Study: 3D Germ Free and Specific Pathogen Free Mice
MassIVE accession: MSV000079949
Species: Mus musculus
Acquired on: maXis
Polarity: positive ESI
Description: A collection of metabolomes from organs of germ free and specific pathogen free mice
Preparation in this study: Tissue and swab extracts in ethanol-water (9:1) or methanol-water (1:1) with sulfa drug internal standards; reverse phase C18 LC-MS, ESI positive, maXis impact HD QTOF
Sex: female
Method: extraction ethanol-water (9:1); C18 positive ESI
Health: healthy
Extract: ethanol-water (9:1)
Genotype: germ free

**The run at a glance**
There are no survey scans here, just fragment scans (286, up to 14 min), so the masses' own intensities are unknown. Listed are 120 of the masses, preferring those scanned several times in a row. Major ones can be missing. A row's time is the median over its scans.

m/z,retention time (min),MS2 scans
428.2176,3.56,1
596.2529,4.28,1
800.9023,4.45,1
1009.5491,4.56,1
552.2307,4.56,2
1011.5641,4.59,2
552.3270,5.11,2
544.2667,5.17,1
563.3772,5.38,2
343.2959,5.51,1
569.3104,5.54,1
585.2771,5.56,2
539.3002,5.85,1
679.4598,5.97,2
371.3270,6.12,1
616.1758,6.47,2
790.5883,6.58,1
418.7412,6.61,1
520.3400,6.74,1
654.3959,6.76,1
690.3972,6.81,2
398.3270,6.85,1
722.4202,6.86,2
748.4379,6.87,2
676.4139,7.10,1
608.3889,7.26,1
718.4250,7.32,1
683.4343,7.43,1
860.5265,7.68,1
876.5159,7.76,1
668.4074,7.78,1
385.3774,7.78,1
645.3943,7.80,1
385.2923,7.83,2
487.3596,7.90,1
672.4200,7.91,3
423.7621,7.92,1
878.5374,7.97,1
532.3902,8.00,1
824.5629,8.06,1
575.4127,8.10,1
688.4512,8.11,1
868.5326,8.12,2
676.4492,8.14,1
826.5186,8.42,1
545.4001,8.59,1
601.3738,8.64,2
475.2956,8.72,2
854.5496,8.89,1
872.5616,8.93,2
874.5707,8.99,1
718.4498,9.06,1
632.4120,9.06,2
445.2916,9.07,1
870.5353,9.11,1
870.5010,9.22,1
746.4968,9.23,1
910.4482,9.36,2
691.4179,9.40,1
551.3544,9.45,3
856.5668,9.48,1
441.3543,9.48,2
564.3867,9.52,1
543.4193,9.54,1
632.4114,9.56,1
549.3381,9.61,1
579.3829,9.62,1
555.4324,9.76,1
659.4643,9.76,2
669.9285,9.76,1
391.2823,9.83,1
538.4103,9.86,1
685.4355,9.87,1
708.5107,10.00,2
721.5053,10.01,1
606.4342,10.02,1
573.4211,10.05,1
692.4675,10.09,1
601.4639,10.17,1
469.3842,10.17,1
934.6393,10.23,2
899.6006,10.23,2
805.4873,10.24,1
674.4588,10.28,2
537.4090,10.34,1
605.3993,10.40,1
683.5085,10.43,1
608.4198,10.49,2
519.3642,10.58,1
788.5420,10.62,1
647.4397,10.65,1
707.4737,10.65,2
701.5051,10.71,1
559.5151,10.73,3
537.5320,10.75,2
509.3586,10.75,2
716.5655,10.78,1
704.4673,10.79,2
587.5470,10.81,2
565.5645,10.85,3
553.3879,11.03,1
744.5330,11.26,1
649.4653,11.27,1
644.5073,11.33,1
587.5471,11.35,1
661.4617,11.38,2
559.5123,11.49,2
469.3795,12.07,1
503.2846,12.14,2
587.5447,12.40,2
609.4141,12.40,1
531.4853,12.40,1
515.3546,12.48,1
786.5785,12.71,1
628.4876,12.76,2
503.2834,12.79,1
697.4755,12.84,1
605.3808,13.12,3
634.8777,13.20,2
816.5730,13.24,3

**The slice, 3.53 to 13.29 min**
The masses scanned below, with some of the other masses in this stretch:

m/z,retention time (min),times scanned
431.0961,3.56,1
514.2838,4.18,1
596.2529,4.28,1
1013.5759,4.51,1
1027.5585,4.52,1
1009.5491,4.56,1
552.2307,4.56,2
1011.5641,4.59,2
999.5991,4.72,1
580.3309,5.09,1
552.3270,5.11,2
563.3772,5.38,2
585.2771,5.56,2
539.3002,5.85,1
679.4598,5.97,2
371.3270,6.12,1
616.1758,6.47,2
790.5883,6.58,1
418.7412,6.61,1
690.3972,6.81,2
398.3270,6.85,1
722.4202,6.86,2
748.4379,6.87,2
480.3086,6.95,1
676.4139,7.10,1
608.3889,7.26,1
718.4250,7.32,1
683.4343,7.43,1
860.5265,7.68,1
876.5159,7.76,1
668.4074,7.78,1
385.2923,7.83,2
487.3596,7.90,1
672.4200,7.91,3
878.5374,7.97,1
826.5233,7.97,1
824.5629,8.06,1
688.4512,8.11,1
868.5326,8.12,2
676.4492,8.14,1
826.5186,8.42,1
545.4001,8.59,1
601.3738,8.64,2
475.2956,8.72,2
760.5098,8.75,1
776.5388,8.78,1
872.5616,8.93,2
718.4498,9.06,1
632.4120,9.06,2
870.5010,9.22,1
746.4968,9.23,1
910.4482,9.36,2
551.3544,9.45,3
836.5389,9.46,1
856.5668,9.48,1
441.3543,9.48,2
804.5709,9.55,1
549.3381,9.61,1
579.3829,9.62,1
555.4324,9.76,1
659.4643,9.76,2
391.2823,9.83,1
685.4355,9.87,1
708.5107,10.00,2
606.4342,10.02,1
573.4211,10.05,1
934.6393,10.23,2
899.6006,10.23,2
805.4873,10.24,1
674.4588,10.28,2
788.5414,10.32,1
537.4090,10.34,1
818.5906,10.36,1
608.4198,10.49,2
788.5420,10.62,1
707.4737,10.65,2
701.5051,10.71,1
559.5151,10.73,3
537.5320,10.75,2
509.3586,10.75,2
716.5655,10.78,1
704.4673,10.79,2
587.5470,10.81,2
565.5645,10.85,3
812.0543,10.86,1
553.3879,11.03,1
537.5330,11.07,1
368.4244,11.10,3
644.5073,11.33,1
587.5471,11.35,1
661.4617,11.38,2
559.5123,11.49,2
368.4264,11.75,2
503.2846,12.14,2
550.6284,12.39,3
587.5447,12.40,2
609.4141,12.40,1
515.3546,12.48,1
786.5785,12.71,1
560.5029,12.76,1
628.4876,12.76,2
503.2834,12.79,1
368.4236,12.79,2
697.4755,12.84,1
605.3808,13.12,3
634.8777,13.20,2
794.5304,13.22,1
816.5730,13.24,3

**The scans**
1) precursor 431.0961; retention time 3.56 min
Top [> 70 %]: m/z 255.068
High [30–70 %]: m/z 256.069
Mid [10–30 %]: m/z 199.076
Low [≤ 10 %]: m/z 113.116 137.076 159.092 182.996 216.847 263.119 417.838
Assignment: Ion formula probably C21H19O10+. This scan alone may not settle the call.

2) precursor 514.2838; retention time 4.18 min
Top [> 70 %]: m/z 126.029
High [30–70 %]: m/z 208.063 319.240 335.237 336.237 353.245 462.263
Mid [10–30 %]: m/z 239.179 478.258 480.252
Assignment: Ion formula C26H44NO7S+; adduct and structure open.

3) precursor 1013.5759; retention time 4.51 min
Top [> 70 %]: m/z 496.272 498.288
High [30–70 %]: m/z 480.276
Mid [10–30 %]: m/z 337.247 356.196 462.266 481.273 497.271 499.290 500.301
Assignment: Ion formula probably C52H89N2O13S2+. Another ion of the same compound would help confirm this. Estimated probability 0.50.
Peaks: 337.247 = C19H33N2O3+

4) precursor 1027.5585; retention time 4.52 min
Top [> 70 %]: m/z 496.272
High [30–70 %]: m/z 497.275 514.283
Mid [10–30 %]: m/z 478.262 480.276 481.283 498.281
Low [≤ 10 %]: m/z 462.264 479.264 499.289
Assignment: Ion formula C52H87N2O14S2+; adduct and structure open. This scan alone may not settle the call. Estimated probability 0.94.

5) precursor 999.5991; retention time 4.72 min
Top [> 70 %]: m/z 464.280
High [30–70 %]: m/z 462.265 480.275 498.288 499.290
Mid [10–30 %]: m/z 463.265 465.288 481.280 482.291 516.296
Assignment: Ion formula C52H91N2O12S2+; adduct and structure open. Estimated probability 1.00.
Possible structures for C26H45NO6S [2M+H]+ (probability): 0.12 Taurodeoxycholic acid, CC(CCC(=O)NCCS(=O)(=O)O)C1CCC2C3CCC4CC(O)CCC4(C)C3CC(O)C12C | 0.04 Taurochenodeoxycholic acid, CC(CCC(=O)NCCS(=O)(=O)O)C1CCC2C3C(O)CC4CC(O)CCC4(C)C3CCC12C | 0.84 none of these

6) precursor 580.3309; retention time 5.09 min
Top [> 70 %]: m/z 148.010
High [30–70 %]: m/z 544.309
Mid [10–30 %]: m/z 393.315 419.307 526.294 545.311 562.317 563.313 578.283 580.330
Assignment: Ion formula probably C29H51NNaO7S+. This scan alone may not settle the call. Estimated probability 0.52.
Peaks: 562.317 = C29H49NNaO6S+ (loss of H2O) | 580.330 = precursor

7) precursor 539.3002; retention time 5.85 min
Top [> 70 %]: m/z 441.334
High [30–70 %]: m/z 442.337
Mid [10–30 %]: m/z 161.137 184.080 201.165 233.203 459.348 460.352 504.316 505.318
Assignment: Ion formula probably C27H48NaO7S+.

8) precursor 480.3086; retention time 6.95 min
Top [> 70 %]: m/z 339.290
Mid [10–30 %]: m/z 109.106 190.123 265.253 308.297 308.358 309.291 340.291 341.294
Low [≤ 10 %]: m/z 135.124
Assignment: Level 3: LPE 18:1 | C23H46NO7P | [M+H]+.
Peaks: 190.123 = C12H16NO+ | 265.253 = C18H33O+ | 339.290 = C21H39O3+

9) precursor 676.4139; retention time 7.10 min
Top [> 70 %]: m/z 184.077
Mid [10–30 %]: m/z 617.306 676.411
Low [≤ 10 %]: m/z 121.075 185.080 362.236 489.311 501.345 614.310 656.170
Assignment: Tentatively the lipid PS 28:2 (C34H62NO10P, [M+H]+). This scan alone may not settle the call. Estimated probability 0.65.
Peaks: 184.077 = C12H10NO+ | 676.411 = precursor

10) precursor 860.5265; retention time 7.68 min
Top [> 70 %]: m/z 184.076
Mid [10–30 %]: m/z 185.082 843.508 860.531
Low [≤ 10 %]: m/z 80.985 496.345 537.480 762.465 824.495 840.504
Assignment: Ion formula probably C44H79NO13P+. This scan alone may not settle the call. Estimated probability 0.72.
Peaks: 184.076 = C12H10NO+ | 496.345 = C24H50NO9+ | 860.531 = precursor

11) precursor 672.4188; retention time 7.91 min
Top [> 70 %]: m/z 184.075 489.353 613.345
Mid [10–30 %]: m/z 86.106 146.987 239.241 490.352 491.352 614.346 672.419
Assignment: Ion formula C33H64NNaO9P+; adduct and structure open. Estimated probability 0.99. Likely class: Glycerophospholipids.
Peaks: 184.075 = C12H10NO+ | 489.353 = C28H50NaO5+ | 490.352 = C27H49NNaO5+ | 613.345 = C30H55NaO9P+ (loss of C3H9N) | 614.346 = C29H54NNaO9P+ (loss of C4H10) | 672.419 = precursor

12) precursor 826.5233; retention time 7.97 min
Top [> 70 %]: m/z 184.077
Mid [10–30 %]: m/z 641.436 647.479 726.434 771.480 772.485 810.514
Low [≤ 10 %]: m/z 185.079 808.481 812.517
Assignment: Ion C44H77NO11P+, likely [M+H]+ of C44H76NO11P; structure open.

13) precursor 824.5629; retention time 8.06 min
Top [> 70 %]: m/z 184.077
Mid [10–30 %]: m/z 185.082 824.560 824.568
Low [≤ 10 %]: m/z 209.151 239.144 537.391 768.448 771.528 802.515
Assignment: Ion formula probably C42H83NO12P+.

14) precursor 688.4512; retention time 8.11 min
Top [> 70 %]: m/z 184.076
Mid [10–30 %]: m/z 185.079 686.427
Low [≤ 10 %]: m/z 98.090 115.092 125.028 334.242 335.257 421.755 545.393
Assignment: Tentatively the lipid PS 30:1 (C36H68NO10P, [M+H-H2O]+). This scan alone may not settle the call. Estimated probability 0.65.
Peaks: 184.076 = C12H10NO+ | 335.257 = C21H35O3+

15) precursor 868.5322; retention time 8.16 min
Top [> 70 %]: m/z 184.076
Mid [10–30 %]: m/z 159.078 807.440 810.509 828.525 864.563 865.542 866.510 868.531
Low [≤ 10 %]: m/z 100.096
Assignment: Ion formula probably C46H79NO12P+. Estimated probability 0.58.
Possible structures for C46H78NO12P [M+H]+ (probability): 0.10 CCC=CCC=CCC=CCC=CCCCCC(=O)OC(COC(=O)CCCC=CCC1C(O)CC(O)OC1C=CC(O)CCCCC)COP(=O)([O-])OCC[N+](C)(C)C | 0.08 CCC=CCC=CCC=CCC=CCCCCC(=O)OCC(COP(=O)([O-])OCC[N+](C)(C)C)OC(=O)CCCC=CCC1C(O)CC(O)OC1C=CC(O)CCCCC | 0.03 CCC=CCC=CCC=CCC=CCCCCC(=O)OC(COC(=O)CCCCC(=O)CC1C(O)CC(O)C1C=CC(O)CCCCC)COP(=O)([O-])OCC[N+](C)(C)C | 0.79 none of these
Peaks: 184.076 = C12H10NO+ | 810.509 = C44H75O11P+• | 868.531 = precursor

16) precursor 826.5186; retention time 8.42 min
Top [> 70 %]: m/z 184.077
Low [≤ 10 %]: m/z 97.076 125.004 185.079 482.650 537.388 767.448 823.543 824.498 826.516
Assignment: Ion formula probably C44H77NO11P+.

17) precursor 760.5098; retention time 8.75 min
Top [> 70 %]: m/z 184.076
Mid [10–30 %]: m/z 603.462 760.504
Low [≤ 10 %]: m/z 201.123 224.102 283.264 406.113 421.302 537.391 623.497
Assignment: Ion C40H75NO10P+, likely [M+H]+ of C40H74NO10P; structure open. Estimated probability 0.75. Likely class: Glycerophospholipids.
Peaks: 184.076 = C12H10NO+ | 283.264 = C18H35O2+ | 537.391 = C28H58O7P+ | 603.462 = C37H63O6+ | 760.504 = precursor

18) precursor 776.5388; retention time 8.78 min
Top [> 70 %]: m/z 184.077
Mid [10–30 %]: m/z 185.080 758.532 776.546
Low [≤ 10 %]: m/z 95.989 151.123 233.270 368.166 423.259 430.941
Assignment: Precursor loses H2O to 758.532. Small ions: 151.123 C9H15N2+.

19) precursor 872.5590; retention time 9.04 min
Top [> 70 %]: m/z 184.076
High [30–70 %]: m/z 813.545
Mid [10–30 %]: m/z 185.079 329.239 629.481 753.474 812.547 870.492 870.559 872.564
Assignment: Ion formula probably C46H83NO12P+. This scan alone may not settle the call.

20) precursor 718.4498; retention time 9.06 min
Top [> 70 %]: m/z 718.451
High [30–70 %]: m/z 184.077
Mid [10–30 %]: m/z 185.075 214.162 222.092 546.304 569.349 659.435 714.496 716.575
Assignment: Unassigned.

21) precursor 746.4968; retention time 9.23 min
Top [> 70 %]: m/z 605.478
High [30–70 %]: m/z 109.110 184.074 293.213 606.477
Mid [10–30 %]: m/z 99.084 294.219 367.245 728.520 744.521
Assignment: Ion formula probably C39H73NO10P+. Estimated probability 0.84. Likely class: Glycerophospholipids.
Peaks: 184.074 = C5H15NO4P+ | 294.219 = C14H33NO3P+ | 605.478 = C37H65O6+ | 606.477 = C37H67O4P+•

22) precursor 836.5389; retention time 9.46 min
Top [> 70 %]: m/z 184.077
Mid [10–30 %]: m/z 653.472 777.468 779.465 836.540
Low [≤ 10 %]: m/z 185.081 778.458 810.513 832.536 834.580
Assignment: Tentatively the lipid PS 40:6 (C46H78NO10P, [M+H]+). This scan alone may not settle the call. Estimated probability 0.69.
Peaks: 184.077 = C12H10NO+ | 777.468 = C43H70O10P+ (loss of C3H9N) | 836.540 = precursor

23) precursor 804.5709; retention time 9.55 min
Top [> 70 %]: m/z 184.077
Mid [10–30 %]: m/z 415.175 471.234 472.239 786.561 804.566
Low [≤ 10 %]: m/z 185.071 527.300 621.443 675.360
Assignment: Precursor loses H2O to 786.561.

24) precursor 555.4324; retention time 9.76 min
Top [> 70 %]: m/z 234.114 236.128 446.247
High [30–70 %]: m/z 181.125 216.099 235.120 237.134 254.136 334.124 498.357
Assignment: Unknown.

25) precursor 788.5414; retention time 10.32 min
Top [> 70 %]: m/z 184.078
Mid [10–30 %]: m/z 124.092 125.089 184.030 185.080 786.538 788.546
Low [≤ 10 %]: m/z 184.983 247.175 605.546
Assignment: Ion formula probably C42H79NO10P+. Some main peaks are unassigned, so the spectrum may be mixed.

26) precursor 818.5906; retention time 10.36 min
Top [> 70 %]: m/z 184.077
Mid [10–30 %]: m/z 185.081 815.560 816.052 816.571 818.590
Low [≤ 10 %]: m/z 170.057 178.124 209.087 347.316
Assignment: Ion formula probably C44H85NO10P+.

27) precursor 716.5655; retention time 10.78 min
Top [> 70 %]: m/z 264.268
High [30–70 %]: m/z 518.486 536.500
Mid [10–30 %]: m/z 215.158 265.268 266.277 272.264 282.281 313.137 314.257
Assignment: Ion C40H78NO9+, likely [M+H]+ of C40H77NO9; structure open.

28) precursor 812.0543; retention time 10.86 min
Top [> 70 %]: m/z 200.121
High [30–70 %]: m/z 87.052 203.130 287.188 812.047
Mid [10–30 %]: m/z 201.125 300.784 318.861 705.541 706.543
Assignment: Unassigned.

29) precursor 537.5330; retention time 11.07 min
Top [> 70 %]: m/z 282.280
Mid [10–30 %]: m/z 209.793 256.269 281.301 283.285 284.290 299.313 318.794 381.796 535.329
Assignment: Ion formula probably C34H69N2O2+. Some main peaks are unassigned, so the spectrum may be mixed.

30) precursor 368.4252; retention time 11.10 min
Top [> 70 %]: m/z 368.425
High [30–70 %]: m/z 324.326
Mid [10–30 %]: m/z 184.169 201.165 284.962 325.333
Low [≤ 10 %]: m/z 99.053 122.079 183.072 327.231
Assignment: Ion formula probably C25H54N+. This scan alone may not settle the call.

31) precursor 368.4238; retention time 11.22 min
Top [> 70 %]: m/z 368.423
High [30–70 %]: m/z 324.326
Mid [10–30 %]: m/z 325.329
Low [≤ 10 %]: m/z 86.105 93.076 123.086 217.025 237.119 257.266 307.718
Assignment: Ion formula probably C25H54N+. This scan alone may not settle the call.

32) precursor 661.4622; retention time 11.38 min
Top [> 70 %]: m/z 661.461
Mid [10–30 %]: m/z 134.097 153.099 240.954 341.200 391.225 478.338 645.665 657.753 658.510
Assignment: Ion formula probably C37H66NaO8+. This spectrum alone may not be enough to confirm it. Some main peaks are unassigned, so the spectrum may be mixed.

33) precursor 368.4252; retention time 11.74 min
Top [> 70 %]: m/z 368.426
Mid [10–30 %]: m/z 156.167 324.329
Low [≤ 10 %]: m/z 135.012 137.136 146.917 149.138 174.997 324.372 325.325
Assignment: Ion formula probably C25H54N+. This scan alone may not settle the call.

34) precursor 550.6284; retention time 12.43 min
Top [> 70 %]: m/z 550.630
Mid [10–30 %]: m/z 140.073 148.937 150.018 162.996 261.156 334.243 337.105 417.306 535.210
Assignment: Ion formula probably C38H80N+. This scan alone may not settle the call. Some main peaks are unassigned, so the spectrum may be mixed.

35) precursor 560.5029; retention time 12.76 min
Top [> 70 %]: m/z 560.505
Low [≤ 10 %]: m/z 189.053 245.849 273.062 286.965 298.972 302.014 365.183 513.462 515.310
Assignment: Ion formula probably C34H67NNaO3+. Another ion of the same compound would help confirm this.

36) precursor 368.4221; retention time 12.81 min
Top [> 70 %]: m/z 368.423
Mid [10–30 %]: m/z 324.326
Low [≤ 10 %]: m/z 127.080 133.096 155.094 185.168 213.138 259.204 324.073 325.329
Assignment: Ion formula probably C25H54N+. This scan alone may not settle the call.

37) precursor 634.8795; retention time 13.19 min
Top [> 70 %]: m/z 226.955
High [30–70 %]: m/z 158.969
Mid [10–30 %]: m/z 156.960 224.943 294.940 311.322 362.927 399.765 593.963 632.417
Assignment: Reads as salt cluster ion. This scan alone may not settle the call. Estimated probability 0.72.

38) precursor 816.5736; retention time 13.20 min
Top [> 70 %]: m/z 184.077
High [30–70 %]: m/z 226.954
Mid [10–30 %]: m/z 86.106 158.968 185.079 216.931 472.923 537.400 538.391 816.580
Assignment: Ion formula probably C44H83NO10P+.

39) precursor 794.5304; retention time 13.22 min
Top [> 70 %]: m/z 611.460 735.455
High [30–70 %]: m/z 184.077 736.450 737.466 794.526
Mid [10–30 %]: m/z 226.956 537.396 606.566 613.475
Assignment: Tentatively the lipid PC 34:3;O (C42H78NO9P, [M+Na]+).

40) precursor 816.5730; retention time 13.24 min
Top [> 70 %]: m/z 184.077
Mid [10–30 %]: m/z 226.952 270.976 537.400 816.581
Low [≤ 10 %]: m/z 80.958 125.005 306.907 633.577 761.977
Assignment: Ion formula probably C44H83NO10P+.

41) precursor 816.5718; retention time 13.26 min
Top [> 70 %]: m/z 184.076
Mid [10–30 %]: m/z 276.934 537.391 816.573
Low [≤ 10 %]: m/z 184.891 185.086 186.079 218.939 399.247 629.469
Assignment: Tentatively the lipid PC 36:3;O2 (C44H82NO10P, [M+H]+). Estimated probability 0.58.
Peaks: 184.076 = C12H10NO+ | 537.391 = C28H58O7P+ | 816.573 = precursor

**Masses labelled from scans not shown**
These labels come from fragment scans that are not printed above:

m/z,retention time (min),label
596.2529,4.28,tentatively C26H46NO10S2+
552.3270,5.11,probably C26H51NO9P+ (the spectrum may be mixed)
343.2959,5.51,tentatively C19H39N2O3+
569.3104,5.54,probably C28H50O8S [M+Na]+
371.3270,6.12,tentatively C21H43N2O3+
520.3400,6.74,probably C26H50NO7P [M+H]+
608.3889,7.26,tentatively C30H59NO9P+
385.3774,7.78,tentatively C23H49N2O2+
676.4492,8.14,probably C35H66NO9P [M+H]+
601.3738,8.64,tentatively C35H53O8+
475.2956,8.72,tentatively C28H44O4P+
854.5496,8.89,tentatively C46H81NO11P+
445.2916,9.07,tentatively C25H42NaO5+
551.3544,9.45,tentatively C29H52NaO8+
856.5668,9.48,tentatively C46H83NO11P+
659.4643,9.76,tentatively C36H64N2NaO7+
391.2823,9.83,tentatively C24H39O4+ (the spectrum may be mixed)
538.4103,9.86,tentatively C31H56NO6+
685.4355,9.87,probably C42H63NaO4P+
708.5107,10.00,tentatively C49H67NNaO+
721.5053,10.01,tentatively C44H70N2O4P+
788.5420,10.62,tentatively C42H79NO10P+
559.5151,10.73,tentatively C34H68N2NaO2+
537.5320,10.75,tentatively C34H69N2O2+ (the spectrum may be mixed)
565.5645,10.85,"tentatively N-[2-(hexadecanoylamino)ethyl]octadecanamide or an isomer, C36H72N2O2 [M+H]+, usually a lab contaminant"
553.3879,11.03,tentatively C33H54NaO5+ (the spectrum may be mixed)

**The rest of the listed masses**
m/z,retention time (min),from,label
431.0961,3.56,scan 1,tentatively C21H19O10+
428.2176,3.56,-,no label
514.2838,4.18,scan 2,probably C26H44NO7S+
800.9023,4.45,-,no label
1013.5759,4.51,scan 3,tentatively C52H89N2O13S2+
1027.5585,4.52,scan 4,probably C52H87N2O14S2+
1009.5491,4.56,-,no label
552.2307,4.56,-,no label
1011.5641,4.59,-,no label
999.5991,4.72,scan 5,C52H91N2O12S2+
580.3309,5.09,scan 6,tentatively C29H51NNaO7S+
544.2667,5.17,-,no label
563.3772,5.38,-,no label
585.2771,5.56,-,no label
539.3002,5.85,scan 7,tentatively C27H48NaO7S+
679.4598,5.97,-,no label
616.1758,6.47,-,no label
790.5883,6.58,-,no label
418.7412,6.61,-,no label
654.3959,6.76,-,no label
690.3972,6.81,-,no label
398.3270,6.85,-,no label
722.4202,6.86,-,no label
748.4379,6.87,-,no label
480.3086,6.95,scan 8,"LPE 18:1, C23H46NO7P [M+H]+"
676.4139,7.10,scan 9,"tentatively PS 28:2, C34H62NO10P [M+H]+"
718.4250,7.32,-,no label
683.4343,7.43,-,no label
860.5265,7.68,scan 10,tentatively C44H79NO13P+
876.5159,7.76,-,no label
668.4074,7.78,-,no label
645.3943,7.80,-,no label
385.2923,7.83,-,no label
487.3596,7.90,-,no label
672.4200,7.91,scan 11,C33H64NNaO9P+
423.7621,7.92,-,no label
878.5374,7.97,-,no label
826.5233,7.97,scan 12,probably C44H76NO11P [M+H]+
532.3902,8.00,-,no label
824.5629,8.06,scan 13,tentatively C42H83NO12P+
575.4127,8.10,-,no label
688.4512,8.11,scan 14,"tentatively PS 30:1, C36H68NO10P [M+H-H2O]+"
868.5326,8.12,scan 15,tentatively C46H79NO12P+
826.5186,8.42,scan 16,tentatively C44H77NO11P+
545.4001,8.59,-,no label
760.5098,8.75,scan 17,probably C40H74NO10P [M+H]+
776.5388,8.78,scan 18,no label
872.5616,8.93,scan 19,tentatively C46H83NO12P+
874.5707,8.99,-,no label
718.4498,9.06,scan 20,no label
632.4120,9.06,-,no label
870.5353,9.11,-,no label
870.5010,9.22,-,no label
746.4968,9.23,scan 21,tentatively C39H73NO10P+
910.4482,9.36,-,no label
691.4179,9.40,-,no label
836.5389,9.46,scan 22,"tentatively PS 40:6, C46H78NO10P [M+H]+"
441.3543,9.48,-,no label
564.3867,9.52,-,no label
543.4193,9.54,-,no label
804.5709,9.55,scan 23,no label
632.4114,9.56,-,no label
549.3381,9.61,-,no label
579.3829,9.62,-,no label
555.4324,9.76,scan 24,no label
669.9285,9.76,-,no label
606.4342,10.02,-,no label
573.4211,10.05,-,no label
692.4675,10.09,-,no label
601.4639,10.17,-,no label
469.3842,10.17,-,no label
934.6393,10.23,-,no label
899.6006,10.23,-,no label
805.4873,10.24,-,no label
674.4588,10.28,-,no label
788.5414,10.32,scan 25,tentatively C42H79NO10P+ (the spectrum may be mixed)
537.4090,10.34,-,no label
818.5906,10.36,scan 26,tentatively C44H85NO10P+
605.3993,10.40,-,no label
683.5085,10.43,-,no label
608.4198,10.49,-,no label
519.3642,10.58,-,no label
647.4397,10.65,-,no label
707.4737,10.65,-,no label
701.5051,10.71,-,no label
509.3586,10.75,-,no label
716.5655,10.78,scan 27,probably C40H77NO9 [M+H]+
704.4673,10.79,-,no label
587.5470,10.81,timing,"probably [M+Na]+ of the molecule that gives 565.5645 (tentatively N-[2-(hexadecanoylamino)ethyl]octadecanamide or an isomer), usually a lab contaminant"
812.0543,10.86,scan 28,no label
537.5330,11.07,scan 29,tentatively C34H69N2O2+ (the spectrum may be mixed)
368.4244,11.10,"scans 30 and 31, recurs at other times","tentatively C25H54N+ (perhaps background, or a peak's tail)"
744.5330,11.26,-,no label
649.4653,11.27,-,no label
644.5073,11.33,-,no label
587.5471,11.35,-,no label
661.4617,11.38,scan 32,tentatively C37H66NaO8+ (the spectrum may be mixed)
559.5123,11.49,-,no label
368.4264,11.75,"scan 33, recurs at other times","tentatively C25H54N+ (perhaps background, or a peak's tail)"
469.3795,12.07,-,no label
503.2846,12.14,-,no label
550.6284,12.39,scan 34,tentatively C38H80N+ (the spectrum may be mixed)
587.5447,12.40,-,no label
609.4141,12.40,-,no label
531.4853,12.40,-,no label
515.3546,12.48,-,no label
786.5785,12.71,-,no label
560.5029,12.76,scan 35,tentatively C34H67NNaO3+
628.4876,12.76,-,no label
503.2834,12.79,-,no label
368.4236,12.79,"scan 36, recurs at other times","tentatively C25H54N+ (perhaps background, or a peak's tail)"
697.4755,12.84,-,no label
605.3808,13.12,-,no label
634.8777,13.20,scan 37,probably a salt cluster ion
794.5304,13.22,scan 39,"tentatively PC 34:3;O, C42H78NO9P [M+Na]+"
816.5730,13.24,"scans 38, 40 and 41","tentatively PC 36:3;O2, C44H82NO10P [M+H]+"

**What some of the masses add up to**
- At 10.85 min, 2 masses probably come from one molecule, tentatively N-[2-(hexadecanoylamino)ethyl]octadecanamide or an isomer (C36H72N2O2), usually a lab contaminant: 565.5645 [M+H]+ and 587.5470 [M+Na]+.